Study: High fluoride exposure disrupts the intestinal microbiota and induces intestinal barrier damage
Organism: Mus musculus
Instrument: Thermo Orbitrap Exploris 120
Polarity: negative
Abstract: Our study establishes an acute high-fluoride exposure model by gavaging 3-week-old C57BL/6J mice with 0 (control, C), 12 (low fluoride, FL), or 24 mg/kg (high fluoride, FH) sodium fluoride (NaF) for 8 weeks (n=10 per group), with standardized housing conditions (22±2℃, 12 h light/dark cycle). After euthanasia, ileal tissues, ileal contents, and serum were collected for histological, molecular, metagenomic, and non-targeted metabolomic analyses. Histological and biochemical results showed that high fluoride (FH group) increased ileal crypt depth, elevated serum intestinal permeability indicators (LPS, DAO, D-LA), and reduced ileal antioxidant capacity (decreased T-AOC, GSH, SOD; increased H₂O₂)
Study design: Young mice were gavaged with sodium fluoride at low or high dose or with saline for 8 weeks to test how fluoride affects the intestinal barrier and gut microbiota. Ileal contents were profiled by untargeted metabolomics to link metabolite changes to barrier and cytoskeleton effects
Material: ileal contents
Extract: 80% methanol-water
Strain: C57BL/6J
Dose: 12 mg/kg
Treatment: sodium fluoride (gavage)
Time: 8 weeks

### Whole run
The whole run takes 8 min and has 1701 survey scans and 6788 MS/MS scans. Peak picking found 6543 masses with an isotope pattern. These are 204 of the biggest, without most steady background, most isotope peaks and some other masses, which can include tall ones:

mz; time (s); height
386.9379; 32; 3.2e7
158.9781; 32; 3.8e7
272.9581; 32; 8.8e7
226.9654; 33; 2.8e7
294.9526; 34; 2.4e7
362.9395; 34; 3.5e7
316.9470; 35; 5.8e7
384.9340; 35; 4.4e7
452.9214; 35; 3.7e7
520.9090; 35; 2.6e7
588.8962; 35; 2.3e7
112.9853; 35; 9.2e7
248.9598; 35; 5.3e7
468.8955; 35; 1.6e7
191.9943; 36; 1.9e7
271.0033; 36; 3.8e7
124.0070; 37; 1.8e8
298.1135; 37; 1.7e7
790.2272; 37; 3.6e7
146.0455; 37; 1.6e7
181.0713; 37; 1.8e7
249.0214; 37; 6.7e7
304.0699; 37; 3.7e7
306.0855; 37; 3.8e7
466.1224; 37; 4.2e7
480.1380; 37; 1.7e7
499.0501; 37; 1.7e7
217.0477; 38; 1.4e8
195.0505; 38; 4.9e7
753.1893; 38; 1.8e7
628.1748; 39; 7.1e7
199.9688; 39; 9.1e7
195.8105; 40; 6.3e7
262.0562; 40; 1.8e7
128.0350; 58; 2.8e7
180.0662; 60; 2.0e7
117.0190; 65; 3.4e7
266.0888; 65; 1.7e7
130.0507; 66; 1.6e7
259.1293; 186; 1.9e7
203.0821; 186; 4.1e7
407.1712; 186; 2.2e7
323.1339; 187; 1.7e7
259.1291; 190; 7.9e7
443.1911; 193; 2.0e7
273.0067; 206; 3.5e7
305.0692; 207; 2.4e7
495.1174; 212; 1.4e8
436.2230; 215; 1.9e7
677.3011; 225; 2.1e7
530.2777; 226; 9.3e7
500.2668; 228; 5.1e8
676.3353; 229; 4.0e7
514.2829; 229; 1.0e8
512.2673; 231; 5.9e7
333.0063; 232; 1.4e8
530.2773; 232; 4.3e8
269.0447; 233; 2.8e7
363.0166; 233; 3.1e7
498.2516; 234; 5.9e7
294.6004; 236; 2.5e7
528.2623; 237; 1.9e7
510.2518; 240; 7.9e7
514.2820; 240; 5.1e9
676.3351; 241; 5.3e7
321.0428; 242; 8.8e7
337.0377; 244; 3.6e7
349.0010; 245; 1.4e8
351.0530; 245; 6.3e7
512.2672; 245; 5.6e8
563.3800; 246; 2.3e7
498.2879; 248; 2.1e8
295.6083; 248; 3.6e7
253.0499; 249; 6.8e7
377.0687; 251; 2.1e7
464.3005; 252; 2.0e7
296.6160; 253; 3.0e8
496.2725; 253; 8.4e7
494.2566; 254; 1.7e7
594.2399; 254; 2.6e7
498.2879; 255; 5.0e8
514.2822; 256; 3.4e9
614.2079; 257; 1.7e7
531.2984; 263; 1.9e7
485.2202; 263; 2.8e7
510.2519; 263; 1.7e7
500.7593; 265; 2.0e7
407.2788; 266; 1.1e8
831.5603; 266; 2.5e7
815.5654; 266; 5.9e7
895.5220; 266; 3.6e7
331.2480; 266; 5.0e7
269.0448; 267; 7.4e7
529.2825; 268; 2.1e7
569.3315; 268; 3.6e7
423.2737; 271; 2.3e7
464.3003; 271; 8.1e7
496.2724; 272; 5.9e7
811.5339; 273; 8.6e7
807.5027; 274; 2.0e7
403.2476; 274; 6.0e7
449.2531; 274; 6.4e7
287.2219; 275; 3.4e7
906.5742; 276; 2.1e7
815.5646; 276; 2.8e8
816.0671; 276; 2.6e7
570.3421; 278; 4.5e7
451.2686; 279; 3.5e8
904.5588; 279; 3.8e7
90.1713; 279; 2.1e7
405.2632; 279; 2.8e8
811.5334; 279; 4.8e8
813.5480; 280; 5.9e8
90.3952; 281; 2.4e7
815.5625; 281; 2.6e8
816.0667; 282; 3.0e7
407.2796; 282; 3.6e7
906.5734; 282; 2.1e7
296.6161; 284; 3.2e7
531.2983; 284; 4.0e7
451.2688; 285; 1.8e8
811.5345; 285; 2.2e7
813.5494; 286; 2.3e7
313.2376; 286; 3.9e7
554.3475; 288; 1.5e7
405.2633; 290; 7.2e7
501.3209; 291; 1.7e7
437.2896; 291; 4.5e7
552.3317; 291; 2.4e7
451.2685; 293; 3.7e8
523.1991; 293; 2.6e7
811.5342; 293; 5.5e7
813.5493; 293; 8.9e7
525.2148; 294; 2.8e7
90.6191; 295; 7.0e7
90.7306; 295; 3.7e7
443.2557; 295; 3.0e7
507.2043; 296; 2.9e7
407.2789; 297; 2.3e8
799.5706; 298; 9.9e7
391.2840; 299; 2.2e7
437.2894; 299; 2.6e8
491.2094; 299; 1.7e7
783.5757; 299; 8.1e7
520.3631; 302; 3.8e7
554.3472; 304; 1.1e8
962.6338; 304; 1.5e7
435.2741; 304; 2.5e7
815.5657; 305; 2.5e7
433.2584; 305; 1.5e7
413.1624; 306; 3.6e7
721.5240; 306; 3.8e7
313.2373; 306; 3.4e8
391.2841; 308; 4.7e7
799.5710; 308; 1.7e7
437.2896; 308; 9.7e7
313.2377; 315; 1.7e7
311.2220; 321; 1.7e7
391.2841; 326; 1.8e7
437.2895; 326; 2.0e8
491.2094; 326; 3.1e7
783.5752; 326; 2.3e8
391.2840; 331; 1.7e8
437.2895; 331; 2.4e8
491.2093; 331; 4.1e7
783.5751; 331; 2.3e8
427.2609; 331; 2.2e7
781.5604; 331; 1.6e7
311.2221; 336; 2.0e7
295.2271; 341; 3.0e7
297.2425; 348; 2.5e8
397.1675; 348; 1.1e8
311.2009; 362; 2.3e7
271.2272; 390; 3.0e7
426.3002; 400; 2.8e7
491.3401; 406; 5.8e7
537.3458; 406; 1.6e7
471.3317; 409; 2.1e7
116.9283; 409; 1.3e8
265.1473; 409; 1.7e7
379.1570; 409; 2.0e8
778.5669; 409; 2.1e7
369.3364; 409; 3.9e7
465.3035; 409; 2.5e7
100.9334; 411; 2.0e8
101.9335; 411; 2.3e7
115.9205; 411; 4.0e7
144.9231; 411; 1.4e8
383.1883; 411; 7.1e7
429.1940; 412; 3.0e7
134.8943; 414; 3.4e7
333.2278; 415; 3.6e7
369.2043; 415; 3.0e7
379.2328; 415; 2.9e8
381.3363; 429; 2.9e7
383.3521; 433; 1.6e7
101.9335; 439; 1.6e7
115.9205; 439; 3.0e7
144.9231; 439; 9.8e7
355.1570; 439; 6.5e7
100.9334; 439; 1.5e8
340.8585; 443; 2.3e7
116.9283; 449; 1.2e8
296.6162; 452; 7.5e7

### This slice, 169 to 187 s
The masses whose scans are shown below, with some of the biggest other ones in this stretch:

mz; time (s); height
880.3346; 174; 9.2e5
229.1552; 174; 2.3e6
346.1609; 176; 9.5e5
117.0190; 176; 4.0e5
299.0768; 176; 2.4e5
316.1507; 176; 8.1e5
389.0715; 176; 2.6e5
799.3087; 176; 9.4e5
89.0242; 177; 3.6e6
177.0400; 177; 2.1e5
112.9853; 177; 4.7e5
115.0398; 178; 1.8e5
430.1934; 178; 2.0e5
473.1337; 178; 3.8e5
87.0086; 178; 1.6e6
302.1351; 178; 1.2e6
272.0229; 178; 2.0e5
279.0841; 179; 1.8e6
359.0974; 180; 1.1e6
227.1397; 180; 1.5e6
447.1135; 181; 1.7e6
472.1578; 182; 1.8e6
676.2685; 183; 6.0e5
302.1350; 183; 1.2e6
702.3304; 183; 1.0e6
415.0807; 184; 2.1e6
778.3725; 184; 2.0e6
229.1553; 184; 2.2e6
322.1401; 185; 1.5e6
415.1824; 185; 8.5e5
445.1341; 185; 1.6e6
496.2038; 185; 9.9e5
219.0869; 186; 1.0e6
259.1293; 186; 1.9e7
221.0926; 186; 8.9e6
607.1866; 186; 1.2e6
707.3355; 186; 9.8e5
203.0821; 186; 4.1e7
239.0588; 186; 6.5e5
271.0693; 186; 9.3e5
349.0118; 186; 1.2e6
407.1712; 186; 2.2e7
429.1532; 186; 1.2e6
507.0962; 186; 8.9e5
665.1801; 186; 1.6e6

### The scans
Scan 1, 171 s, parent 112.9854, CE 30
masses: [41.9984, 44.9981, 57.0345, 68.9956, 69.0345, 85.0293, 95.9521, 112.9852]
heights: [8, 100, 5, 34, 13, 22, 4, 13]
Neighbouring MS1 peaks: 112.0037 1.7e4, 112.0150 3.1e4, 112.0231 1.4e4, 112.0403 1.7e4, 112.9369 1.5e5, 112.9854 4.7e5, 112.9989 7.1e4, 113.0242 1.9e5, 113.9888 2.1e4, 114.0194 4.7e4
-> Likely formula C2HF3O2 ([M-H]-, ion C2F3O2-).

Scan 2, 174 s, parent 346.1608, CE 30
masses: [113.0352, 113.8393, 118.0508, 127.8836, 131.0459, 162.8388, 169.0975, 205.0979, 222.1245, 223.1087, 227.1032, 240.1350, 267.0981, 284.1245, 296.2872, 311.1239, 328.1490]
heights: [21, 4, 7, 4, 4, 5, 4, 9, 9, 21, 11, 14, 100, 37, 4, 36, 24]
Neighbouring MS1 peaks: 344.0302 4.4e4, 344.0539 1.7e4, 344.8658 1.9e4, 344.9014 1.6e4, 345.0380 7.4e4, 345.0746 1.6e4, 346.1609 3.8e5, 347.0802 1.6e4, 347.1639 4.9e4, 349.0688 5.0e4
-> Composition C14H24N3O7-; not identified further. Class: Polypeptides.
Fragment ions: 113.0352 C4H5N2O2- | 118.0508 C4H8NO3- | 131.0459 C4H7N2O3- | 169.0975 C8H13N2O2- | 205.0979 C11H13N2O2- | 222.1245 C11H16N3O2- | 223.1087 C11H15N2O3- | 227.1032 C10H15N2O4- | 240.1350 C11H18N3O3- | 267.0981 C12H15N2O5- | 284.1245 C12H18N3O5- | 311.1239 C14H19N2O6-

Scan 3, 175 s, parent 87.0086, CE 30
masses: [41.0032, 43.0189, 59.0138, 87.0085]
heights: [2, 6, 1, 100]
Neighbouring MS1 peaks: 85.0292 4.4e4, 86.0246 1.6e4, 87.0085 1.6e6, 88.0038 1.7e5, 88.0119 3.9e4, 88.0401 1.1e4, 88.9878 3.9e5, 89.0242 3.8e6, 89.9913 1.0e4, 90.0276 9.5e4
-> Composition C3H3O3-; not identified further. May be an in-source fragment.
Fragment ions: 41.0032 C2HO- | 43.0189 C2H3O- | 59.0138 C2H3O2- | 87.0085 C3H3O3- precursor

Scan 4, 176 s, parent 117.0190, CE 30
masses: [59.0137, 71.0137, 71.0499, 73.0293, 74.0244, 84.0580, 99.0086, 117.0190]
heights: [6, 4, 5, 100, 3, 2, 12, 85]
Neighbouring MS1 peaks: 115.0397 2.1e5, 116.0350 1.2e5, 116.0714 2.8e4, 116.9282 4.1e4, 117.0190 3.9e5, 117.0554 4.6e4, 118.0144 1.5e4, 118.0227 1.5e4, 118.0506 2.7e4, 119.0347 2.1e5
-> Composition C4H5O4-; not identified further.
Fragment ions: 59.0137 C2H3O2- | 71.0137 C3H3O2- | 73.0293 C3H5O2- | 99.0086 C4H3O3- | 117.0190 C4H5O4- precursor

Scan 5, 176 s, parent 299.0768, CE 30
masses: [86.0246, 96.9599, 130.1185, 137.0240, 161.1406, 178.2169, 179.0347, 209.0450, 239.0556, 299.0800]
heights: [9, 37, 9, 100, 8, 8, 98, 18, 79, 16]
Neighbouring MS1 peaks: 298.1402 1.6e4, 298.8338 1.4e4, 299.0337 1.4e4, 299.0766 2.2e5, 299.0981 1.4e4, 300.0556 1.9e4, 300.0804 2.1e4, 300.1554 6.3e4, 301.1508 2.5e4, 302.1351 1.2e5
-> Ion formula probably C13H15O8-.
Fragment ions: 137.0240 C7H5O3- | 179.0347 C9H7O4- | 209.0450 C10H9O5- | 239.0556 C11H11O6- | 299.0800 C13H15O8- precursor

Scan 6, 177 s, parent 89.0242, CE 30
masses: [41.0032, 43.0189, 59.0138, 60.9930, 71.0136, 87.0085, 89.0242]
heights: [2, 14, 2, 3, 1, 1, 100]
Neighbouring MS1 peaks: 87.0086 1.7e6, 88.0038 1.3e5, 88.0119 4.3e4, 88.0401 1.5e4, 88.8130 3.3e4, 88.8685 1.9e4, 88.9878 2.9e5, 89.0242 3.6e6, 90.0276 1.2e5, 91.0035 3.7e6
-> Composition C3H5O3-; not identified further. May be an in-source fragment.
Fragment ions: 41.0032 C2HO- | 43.0189 C2H3O- | 59.0138 C2H3O2- | 60.9930 CHO3- | 71.0136 C3H3O2- | 89.0242 C3H5O3- precursor

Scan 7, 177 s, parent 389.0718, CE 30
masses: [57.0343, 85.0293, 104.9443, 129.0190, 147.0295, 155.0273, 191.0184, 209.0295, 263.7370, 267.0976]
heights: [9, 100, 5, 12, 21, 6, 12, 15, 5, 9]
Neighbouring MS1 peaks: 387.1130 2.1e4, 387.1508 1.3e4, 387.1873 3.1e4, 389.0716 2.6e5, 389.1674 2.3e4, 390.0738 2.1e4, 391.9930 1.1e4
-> Likely formula C15H18O12 ([M-H]-, ion C15H17O12-). Class: Organooxygen compounds.
Fragment ions: 57.0343 C3H5O- | 85.0293 C4H5O2- | 129.0190 C5H5O4- | 147.0295 C5H7O5- | 191.0184 C6H7O7- | 209.0295 C6H9O8-
Chance of each structure for C15H18O12 [M-H]-: COc1cc(C(=O)OC(C(=O)O)C(O)C(O)C(O)C(=O)O)cc(OC)c1O (in silico), p=21% | not listed, p=79%

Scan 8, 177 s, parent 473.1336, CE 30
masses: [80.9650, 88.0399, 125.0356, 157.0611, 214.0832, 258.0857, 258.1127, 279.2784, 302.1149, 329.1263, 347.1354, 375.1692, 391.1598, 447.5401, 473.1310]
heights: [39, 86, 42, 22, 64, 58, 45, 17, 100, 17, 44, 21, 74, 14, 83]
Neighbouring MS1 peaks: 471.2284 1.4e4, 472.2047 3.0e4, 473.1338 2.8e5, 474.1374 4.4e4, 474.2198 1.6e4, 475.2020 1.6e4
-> Candidate ion formulas, none certain: C18H25N4O9S-, score 0.09.

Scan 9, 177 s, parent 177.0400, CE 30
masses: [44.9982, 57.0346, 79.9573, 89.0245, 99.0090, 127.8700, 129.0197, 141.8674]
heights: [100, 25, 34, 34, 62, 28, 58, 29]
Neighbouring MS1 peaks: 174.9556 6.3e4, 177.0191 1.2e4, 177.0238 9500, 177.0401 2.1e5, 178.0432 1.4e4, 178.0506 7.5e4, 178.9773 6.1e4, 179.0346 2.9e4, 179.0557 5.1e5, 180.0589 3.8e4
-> Composition C6H9O6-; not identified further.
Fragment ions: 44.9982 CHO2- | 57.0346 C3H5O- | 89.0245 C3H5O3- | 99.0090 C4H3O3- | 129.0197 C5H5O4-

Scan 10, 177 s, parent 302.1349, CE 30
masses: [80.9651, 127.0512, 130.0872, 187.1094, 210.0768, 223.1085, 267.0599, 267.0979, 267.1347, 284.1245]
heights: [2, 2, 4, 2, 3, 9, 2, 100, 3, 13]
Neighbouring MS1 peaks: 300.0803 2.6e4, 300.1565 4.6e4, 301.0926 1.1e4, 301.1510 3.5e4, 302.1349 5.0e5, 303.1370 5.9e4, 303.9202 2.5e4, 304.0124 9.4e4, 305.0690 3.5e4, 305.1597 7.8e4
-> Likely formula C12H21N3O6 ([M-H]-, ion C12H20N3O6-). Class: Polypeptides.
Fragment ions: 130.0872 C6H12NO2- | 223.1085 C11H15N2O3- | 267.0979 C12H15N2O5- | 284.1245 C12H18N3O5-
Chance of each structure for C12H21N3O6 [M-H]-: Asp-Gly-Leu, CC(C)CC(NC(=O)CNC(=O)C(N)CC(=O)O)C(=O)O, p=18% | Asp-Gly-Ile, CCC(C)C(NC(=O)CNC(=O)C(N)CC(=O)O)C(=O)O, p=8% | not listed, p=74%

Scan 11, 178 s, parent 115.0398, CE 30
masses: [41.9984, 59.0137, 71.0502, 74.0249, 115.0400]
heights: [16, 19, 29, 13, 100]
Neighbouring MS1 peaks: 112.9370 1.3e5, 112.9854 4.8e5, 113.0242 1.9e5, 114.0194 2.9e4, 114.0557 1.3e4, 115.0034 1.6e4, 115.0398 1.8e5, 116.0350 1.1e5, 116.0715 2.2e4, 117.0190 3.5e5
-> Likely formula C5H8O3 ([M-H]-, ion C5H7O3-).
Fragment ions: 59.0137 C2H3O2- | 71.0502 C4H7O- | 115.0400 C5H7O3- precursor
Chance of each structure for C5H8O3 [M-H]-: 5-oxopentanoate, O=CCCCC(=O)O, p=21% | 3-hydroxypent-3-enoic acid, CC=C(O)CC(=O)O, p=9% | 4-hydroxypent-2-enoic acid, CC(O)C=CC(=O)O, p=3% | not listed, p=67%

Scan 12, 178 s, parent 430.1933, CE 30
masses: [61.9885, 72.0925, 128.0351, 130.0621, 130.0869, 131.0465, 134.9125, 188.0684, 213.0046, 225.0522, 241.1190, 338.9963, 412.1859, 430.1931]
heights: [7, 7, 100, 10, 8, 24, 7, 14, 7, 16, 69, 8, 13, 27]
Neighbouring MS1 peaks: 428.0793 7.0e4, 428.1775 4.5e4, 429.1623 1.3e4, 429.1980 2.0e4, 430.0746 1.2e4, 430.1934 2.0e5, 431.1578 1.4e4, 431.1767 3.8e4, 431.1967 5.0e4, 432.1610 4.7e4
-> Unknown.

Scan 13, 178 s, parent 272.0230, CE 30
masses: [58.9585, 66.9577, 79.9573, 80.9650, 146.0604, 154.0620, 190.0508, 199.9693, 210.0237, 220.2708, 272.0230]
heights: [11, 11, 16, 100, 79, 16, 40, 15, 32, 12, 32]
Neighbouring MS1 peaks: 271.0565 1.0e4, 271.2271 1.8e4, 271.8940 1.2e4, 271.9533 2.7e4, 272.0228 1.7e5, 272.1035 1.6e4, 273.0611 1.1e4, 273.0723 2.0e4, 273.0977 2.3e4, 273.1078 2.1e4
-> Composition C10H10NO6S-; not identified further.
Fragment ions: 80.9650 HO3S- | 146.0604 C9H8NO- | 190.0508 C10H8NO3- | 272.0230 C10H10NO6S- precursor

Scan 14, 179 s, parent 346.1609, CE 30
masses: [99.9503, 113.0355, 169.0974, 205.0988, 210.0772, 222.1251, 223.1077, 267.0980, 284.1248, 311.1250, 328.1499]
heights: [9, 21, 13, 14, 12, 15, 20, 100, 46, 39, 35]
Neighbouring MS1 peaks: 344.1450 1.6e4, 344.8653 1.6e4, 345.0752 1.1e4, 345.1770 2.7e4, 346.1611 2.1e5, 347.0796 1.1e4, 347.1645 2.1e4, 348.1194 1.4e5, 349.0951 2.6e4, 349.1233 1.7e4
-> Composition C14H24N3O7-; not identified further. Class: Polypeptides.
Fragment ions: 113.0355 C4H5N2O2- | 169.0974 C8H13N2O2- | 210.0772 C10H12NO4- | 222.1251 C11H16N3O2- | 223.1077 C11H15N2O3- | 267.0980 C12H15N2O5- | 284.1248 C12H18N3O5- | 311.1250 C14H19N2O6- | 328.1499 C14H22N3O6-

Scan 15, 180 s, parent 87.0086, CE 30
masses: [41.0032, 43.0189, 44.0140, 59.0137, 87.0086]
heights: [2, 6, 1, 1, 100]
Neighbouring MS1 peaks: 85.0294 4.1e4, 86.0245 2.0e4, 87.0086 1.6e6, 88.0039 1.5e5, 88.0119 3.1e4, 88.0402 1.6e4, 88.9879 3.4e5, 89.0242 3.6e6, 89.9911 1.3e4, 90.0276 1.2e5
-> Composition C3H3O3-; not identified further.
Fragment ions: 41.0032 C2HO- | 43.0189 C2H3O- | 59.0137 C2H3O2- | 87.0086 C3H3O3- precursor

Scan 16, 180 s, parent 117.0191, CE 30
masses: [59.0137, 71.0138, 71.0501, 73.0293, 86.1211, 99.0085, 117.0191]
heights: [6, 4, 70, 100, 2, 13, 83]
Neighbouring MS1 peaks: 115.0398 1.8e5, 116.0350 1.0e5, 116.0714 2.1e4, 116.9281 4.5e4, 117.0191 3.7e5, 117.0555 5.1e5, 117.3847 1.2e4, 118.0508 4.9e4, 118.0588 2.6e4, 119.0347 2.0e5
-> Composition C4H5O4-; not identified further.
Fragment ions: 59.0137 C2H3O2- | 73.0293 C3H5O2- | 99.0085 C4H3O3- | 117.0191 C4H5O4- precursor

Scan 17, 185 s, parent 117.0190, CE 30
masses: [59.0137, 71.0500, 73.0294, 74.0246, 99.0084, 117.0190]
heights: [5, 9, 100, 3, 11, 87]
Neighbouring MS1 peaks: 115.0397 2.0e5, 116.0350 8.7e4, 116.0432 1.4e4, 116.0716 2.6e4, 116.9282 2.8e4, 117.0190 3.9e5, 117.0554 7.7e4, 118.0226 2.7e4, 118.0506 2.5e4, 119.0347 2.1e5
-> Composition C4H5O4-; not identified further.
Fragment ions: 59.0137 C2H3O2- | 73.0294 C3H5O2- | 99.0084 C4H3O3- | 117.0190 C4H5O4- precursor

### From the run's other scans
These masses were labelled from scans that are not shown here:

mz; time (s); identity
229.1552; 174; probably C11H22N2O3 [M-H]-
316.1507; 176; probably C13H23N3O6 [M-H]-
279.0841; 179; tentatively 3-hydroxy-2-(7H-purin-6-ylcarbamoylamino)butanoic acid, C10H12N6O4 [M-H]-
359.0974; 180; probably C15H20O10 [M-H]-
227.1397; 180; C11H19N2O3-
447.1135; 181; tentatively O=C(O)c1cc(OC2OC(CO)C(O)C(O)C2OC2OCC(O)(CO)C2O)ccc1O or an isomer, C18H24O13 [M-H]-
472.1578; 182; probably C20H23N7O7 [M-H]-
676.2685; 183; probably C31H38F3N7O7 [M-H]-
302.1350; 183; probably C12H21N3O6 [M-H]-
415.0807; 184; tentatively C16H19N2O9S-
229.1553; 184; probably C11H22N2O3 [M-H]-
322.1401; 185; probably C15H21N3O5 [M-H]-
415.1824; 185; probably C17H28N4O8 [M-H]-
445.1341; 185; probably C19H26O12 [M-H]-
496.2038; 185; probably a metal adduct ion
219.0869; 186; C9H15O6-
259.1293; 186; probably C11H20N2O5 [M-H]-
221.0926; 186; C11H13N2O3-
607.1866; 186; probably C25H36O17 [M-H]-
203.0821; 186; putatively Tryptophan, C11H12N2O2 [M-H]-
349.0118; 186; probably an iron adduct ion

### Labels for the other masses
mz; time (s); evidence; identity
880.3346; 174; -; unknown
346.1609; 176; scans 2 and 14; C14H24N3O7-
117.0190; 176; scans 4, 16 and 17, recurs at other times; C4H5O4- (perhaps background, or a peak's tail)
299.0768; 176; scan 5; tentatively C13H15O8-
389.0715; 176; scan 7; probably C15H18O12 [M-H]-
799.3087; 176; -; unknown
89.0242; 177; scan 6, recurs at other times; C3H5O3- (perhaps background, or a peak's tail)
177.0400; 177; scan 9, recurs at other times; C6H9O6- (perhaps background, or a peak's tail)
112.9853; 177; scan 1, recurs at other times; probably C2HF3O2 [M-H]- (perhaps background, or a peak's tail)
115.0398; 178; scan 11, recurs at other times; probably C5H8O3 [M-H]- (perhaps background, or a peak's tail)
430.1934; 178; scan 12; unknown
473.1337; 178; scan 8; unknown
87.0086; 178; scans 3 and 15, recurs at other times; C3H3O3- (perhaps background, or a peak's tail)
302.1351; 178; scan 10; probably C12H21N3O6 [M-H]-
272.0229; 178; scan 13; C10H10NO6S-
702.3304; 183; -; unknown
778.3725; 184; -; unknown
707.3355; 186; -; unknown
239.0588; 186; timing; probably [M+Cl]- of the molecule that gives 203.0821 (putatively Tryptophan)
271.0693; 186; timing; probably [M-H+HCOONa]- of the molecule that gives 203.0821 (putatively Tryptophan)
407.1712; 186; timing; probably [2M-H]- of the molecule that gives 203.0821 (putatively Tryptophan)
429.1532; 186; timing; probably [2M+Na-2H]- of the molecule that gives 203.0821 (putatively Tryptophan)
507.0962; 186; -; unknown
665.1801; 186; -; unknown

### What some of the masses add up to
- At 186 s, 5 masses probably come from one molecule, putatively Tryptophan (C11H12N2O2): 203.0821 [M-H]-, 239.0588 [M+Cl]-, 271.0693 [M-H+HCOONa]-, 407.1712 [2M-H]- and 429.1532 [2M+Na-2H]-.